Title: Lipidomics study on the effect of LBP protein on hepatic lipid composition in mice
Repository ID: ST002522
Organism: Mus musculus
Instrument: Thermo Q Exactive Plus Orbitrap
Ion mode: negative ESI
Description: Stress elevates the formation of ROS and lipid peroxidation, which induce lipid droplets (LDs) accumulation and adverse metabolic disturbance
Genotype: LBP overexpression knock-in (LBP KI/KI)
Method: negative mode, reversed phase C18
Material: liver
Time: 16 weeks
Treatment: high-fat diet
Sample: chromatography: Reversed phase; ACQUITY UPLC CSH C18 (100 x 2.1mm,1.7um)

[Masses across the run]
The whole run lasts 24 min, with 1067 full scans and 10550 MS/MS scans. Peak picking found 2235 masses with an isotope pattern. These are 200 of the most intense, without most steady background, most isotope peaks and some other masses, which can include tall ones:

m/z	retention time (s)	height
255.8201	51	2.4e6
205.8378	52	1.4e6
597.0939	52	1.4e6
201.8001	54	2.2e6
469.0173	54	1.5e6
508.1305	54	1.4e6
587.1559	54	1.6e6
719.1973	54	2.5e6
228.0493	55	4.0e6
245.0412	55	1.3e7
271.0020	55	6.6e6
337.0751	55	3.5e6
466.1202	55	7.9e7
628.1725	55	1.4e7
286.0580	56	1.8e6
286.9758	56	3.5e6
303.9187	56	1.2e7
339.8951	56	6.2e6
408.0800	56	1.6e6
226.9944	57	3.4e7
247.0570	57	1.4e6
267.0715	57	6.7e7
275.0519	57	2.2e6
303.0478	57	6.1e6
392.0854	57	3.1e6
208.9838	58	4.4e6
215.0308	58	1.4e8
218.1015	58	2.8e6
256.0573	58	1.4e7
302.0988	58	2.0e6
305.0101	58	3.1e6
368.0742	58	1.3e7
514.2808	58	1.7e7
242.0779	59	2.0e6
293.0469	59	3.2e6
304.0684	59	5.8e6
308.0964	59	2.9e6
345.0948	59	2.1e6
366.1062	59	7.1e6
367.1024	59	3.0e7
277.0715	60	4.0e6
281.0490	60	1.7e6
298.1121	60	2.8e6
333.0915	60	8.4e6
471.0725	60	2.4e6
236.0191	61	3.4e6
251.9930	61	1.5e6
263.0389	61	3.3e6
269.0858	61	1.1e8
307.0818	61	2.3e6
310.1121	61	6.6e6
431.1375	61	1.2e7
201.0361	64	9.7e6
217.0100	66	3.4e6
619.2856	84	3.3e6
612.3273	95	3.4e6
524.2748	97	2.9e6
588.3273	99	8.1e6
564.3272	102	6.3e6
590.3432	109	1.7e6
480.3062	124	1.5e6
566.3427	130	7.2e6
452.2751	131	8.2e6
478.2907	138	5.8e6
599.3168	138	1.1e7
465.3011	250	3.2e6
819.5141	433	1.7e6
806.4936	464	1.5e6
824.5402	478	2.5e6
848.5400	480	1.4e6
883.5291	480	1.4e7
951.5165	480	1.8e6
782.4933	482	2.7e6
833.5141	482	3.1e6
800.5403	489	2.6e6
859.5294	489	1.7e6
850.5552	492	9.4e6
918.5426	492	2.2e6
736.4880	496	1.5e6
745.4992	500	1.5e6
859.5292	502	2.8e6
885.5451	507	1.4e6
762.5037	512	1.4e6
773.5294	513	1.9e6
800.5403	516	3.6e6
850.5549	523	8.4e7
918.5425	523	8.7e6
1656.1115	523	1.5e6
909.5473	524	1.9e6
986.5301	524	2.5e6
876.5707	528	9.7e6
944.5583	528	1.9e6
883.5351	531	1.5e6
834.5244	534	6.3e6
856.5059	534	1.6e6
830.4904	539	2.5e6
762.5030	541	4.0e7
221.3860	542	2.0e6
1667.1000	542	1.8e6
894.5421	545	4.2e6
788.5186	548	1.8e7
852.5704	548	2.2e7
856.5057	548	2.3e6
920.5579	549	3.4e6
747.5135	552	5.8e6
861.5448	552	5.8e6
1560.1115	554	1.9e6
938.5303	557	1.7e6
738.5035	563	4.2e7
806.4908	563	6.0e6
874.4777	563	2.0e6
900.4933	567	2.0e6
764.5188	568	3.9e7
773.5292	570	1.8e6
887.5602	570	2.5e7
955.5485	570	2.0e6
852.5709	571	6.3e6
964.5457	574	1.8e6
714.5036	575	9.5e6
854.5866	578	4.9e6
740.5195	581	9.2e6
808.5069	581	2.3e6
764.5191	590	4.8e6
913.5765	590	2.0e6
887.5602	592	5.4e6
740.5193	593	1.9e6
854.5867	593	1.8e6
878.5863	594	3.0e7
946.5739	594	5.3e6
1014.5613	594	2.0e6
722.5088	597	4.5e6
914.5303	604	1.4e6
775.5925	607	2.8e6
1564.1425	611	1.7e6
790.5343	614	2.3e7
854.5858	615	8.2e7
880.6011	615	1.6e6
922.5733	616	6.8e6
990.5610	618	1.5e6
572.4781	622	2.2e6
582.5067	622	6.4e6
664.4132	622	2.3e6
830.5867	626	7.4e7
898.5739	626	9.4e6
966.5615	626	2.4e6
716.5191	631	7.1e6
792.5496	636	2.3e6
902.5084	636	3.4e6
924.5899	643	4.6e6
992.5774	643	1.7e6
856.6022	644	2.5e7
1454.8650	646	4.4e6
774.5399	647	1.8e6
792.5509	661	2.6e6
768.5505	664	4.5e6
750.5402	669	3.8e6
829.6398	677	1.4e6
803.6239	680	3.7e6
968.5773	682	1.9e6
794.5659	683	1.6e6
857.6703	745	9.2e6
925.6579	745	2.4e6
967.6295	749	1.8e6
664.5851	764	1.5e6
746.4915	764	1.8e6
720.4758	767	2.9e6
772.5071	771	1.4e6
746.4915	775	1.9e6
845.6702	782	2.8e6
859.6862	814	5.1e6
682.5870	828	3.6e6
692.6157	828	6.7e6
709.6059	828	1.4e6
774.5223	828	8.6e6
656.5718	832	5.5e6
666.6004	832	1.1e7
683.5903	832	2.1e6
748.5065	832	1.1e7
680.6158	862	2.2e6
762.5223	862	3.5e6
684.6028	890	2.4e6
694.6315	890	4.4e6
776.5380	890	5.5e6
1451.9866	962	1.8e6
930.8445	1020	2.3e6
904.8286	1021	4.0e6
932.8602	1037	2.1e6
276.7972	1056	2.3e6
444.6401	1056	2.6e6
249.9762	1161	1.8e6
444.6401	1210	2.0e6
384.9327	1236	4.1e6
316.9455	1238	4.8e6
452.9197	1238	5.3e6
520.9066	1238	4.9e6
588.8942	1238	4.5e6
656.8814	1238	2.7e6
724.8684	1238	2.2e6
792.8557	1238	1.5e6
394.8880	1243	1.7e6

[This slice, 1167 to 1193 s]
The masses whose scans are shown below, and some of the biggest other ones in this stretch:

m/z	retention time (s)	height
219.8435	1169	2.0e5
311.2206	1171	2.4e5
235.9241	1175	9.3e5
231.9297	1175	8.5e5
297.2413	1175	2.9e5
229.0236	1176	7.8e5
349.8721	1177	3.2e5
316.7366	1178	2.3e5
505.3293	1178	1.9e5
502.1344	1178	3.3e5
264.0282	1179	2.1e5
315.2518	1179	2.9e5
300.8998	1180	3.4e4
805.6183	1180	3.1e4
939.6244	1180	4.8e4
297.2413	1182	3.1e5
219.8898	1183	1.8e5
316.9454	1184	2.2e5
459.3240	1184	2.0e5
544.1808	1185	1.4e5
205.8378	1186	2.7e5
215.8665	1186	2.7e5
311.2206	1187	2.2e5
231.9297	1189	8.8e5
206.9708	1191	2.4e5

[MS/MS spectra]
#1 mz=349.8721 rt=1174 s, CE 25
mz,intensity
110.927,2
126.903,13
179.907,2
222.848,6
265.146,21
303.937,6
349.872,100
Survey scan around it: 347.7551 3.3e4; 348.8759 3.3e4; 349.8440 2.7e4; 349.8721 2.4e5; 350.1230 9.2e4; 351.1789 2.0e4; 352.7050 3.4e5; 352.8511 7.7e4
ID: Reads as inorganic or metal-containing ion. Confidence 0.80.

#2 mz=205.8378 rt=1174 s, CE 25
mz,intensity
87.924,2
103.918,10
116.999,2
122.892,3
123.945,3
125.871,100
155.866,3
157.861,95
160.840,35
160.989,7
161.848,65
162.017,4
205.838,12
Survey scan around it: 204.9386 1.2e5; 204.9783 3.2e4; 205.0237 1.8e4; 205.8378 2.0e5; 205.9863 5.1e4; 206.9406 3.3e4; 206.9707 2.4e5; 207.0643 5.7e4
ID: Reads as inorganic or metal-containing ion. Confidence 0.80.

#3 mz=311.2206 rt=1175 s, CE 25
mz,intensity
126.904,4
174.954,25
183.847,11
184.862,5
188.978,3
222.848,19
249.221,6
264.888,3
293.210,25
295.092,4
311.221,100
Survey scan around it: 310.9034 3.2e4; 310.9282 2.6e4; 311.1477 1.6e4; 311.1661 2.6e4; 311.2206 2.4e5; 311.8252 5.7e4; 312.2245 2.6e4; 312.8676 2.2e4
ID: Tentative composition C18H31O4-.

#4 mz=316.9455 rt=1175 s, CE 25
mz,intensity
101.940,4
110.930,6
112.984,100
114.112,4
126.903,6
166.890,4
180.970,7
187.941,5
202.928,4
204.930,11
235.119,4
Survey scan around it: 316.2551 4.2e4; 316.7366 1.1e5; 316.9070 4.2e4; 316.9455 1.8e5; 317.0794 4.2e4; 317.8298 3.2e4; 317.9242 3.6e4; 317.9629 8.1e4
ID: Reads as inorganic or metal-containing ion. Confidence 0.65. The spectrum may be mixed.

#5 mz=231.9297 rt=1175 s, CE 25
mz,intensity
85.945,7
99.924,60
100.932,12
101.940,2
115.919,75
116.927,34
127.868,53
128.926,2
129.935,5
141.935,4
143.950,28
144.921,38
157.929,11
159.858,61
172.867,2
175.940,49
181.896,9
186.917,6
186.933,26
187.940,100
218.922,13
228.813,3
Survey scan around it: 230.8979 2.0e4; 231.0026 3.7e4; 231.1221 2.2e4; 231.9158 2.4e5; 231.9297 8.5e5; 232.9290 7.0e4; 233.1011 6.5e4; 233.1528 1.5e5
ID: Reads as inorganic or metal-containing ion. Confidence 0.80.

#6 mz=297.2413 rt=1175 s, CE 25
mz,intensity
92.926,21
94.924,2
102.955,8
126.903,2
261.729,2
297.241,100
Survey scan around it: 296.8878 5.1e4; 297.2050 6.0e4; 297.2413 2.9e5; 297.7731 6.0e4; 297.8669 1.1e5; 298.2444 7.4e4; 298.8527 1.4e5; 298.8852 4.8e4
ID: Tentative composition C18H33O3-. Another ion of the same compound would help confirm this.

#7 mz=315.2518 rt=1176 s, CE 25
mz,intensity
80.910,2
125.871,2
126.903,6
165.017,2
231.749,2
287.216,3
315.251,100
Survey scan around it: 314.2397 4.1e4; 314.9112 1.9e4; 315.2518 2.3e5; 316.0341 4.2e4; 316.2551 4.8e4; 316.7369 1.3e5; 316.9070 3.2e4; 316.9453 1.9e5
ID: Tentative composition C18H35O4-. This scan alone may not settle the call.

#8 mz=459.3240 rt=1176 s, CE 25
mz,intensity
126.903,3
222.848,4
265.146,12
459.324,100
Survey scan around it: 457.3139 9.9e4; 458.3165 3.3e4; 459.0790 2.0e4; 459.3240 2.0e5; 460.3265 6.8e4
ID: Tentative composition C32H43O2-. Another ion of the same compound would help confirm this.

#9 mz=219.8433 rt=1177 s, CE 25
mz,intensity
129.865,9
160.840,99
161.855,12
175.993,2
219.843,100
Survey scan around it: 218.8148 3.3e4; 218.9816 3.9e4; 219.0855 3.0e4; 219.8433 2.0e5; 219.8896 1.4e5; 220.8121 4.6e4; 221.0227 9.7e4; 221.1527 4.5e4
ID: Reads as inorganic or metal-containing ion. This scan alone may not settle the call. Confidence 0.78.

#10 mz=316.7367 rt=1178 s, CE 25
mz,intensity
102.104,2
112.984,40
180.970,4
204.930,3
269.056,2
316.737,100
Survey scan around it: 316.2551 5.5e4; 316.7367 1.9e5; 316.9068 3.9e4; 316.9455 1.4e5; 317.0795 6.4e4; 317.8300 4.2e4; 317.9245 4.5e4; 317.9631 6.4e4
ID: Reads as inorganic or metal-containing ion. Confidence 0.80. The spectrum may be mixed.

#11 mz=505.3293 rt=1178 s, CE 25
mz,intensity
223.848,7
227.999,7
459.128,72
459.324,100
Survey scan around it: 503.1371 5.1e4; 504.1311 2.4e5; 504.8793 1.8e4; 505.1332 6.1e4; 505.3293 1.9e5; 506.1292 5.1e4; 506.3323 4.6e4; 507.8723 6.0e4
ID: Tentative composition C33H45O4-. This scan alone may not settle the call. Confidence 0.82.
Peak formulas, by exact mass:
  m/z 459.324 C32H43O2- (loss of CH2O2)

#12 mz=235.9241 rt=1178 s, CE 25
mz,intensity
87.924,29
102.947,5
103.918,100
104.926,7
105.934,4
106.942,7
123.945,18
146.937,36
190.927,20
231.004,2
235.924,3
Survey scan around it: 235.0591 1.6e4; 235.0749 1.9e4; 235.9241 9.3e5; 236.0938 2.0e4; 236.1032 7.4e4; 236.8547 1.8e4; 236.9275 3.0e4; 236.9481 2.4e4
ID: Reads as inorganic or metal-containing ion. Confidence 0.80.

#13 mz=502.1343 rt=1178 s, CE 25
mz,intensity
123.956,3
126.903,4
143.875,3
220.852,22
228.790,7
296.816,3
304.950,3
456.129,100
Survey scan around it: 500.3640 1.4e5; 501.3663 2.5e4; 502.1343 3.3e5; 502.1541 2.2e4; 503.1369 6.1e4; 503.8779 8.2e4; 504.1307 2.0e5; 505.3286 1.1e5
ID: Mass differences fit CH2O2 to 456.129.

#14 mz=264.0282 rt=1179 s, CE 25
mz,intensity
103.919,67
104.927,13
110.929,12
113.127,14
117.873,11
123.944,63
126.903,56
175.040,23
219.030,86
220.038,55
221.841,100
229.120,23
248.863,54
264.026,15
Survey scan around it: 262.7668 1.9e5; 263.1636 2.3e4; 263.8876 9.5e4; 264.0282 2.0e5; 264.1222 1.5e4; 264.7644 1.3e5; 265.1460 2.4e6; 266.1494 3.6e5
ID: Reads as inorganic or metal-containing ion. Confidence 0.80.

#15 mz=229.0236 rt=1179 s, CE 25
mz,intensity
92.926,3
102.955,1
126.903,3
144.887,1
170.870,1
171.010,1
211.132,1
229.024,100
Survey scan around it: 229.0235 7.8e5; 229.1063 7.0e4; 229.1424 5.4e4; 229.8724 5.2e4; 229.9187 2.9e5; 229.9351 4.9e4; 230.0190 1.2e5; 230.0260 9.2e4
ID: Reads as inorganic or metal-containing ion. Confidence 0.80.

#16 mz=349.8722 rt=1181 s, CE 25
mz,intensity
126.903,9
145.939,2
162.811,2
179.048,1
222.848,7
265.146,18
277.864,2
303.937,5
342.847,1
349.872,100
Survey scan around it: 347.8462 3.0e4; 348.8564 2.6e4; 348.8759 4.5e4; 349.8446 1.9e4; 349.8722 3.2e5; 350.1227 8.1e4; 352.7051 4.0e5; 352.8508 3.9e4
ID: Reads as inorganic or metal-containing ion. Confidence 0.80.

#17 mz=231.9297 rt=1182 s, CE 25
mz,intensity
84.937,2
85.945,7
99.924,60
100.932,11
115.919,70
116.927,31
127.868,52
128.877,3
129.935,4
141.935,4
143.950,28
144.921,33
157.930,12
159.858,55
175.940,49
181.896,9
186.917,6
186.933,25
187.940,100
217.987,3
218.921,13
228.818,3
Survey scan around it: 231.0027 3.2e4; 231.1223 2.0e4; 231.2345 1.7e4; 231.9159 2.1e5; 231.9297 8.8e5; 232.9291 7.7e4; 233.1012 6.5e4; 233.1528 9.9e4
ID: Reads as inorganic or metal-containing ion. Confidence 0.80.

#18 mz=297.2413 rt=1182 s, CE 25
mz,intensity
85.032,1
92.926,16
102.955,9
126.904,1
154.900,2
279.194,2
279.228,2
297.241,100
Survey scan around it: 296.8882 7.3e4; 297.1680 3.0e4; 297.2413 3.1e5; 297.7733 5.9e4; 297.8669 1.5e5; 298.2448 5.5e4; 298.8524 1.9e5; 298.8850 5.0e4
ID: Reads as inorganic or metal-containing ion. Confidence 0.80.

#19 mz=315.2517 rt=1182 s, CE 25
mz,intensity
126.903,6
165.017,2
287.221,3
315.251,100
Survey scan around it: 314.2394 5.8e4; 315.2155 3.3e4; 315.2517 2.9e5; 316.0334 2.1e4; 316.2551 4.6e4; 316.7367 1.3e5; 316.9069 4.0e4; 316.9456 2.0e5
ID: Tentative composition C18H35O4-. This scan alone may not settle the call.

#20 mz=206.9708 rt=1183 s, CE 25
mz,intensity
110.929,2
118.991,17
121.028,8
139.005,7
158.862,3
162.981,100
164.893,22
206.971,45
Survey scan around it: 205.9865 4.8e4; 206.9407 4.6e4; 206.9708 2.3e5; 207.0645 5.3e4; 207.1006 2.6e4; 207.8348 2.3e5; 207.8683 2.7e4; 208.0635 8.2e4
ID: Reads as inorganic or metal-containing ion. Confidence 0.80.

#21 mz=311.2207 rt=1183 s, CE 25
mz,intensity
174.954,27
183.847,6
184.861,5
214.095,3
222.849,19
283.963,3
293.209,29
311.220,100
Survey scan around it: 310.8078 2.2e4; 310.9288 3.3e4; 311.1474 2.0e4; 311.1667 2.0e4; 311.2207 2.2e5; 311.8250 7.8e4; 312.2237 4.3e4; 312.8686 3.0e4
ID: A weak lead: FA 18:2;O2, C18H32O4, [M-H]-.

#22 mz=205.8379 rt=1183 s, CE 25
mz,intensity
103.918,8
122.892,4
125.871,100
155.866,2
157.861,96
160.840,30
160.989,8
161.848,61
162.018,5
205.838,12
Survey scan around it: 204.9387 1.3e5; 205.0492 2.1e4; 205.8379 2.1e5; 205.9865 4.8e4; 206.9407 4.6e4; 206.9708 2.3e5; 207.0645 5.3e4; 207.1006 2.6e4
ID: Reads as inorganic or metal-containing ion. Confidence 0.80.

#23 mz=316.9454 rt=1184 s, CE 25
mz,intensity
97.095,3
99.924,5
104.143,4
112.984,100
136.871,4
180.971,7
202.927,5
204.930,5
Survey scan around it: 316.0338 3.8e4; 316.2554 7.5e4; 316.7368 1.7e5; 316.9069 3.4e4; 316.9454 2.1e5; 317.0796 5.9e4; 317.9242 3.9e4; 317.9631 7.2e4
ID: Reads as inorganic or metal-containing ion. Confidence 0.80. The spectrum may be mixed.

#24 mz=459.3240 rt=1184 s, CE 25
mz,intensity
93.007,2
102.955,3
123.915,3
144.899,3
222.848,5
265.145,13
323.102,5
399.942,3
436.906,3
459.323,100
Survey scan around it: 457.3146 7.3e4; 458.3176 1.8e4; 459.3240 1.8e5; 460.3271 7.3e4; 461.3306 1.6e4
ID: Tentative composition C32H43O2-. Another ion of the same compound would help confirm this.

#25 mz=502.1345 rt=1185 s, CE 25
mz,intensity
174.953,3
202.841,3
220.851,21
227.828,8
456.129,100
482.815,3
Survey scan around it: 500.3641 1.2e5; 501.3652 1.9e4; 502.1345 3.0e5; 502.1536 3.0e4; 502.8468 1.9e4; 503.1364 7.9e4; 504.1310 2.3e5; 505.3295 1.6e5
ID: Mass differences fit CH2O2 to 456.129.

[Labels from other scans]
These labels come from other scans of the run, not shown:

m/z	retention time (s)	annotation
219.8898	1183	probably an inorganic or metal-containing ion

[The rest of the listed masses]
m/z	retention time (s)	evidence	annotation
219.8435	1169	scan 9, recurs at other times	probably an inorganic or metal-containing ion (perhaps background, or a peak's tail)
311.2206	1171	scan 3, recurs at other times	tentatively C18H31O4- (perhaps background, or a peak's tail)
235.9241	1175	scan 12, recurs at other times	probably an inorganic or metal-containing ion (perhaps background, or a peak's tail)
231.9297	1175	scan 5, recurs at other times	probably an inorganic or metal-containing ion (perhaps background, or a peak's tail)
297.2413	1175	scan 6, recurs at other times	tentatively C18H33O3- (perhaps background, or a peak's tail)
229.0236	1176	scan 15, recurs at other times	probably an inorganic or metal-containing ion (perhaps background, or a peak's tail)
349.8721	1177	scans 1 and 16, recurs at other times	probably an inorganic or metal-containing ion (perhaps background, or a peak's tail)
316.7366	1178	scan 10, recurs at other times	probably an inorganic or metal-containing ion (perhaps background, or a peak's tail)
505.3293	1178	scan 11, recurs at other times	tentatively C33H45O4- (perhaps background, or a peak's tail)
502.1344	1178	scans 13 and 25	unlabelled
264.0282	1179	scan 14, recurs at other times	probably an inorganic or metal-containing ion (perhaps background, or a peak's tail)
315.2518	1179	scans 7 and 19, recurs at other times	tentatively C18H35O4- (perhaps background, or a peak's tail)
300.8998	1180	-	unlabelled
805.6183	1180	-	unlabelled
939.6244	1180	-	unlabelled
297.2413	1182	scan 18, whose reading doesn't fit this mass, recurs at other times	unlabelled (perhaps background, or a peak's tail)
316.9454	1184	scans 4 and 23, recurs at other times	probably an inorganic or metal-containing ion (perhaps background, or a peak's tail)
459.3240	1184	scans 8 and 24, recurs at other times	tentatively C32H43O2- (perhaps background, or a peak's tail)
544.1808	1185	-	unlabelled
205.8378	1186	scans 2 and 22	probably an inorganic or metal-containing ion
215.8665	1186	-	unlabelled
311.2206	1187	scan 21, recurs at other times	tentatively FA 18:2;O2, C18H32O4 [M-H]- (perhaps background, or a peak's tail)
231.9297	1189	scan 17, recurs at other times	probably an inorganic or metal-containing ion (perhaps background, or a peak's tail)
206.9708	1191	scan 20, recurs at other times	probably an inorganic or metal-containing ion (perhaps background, or a peak's tail)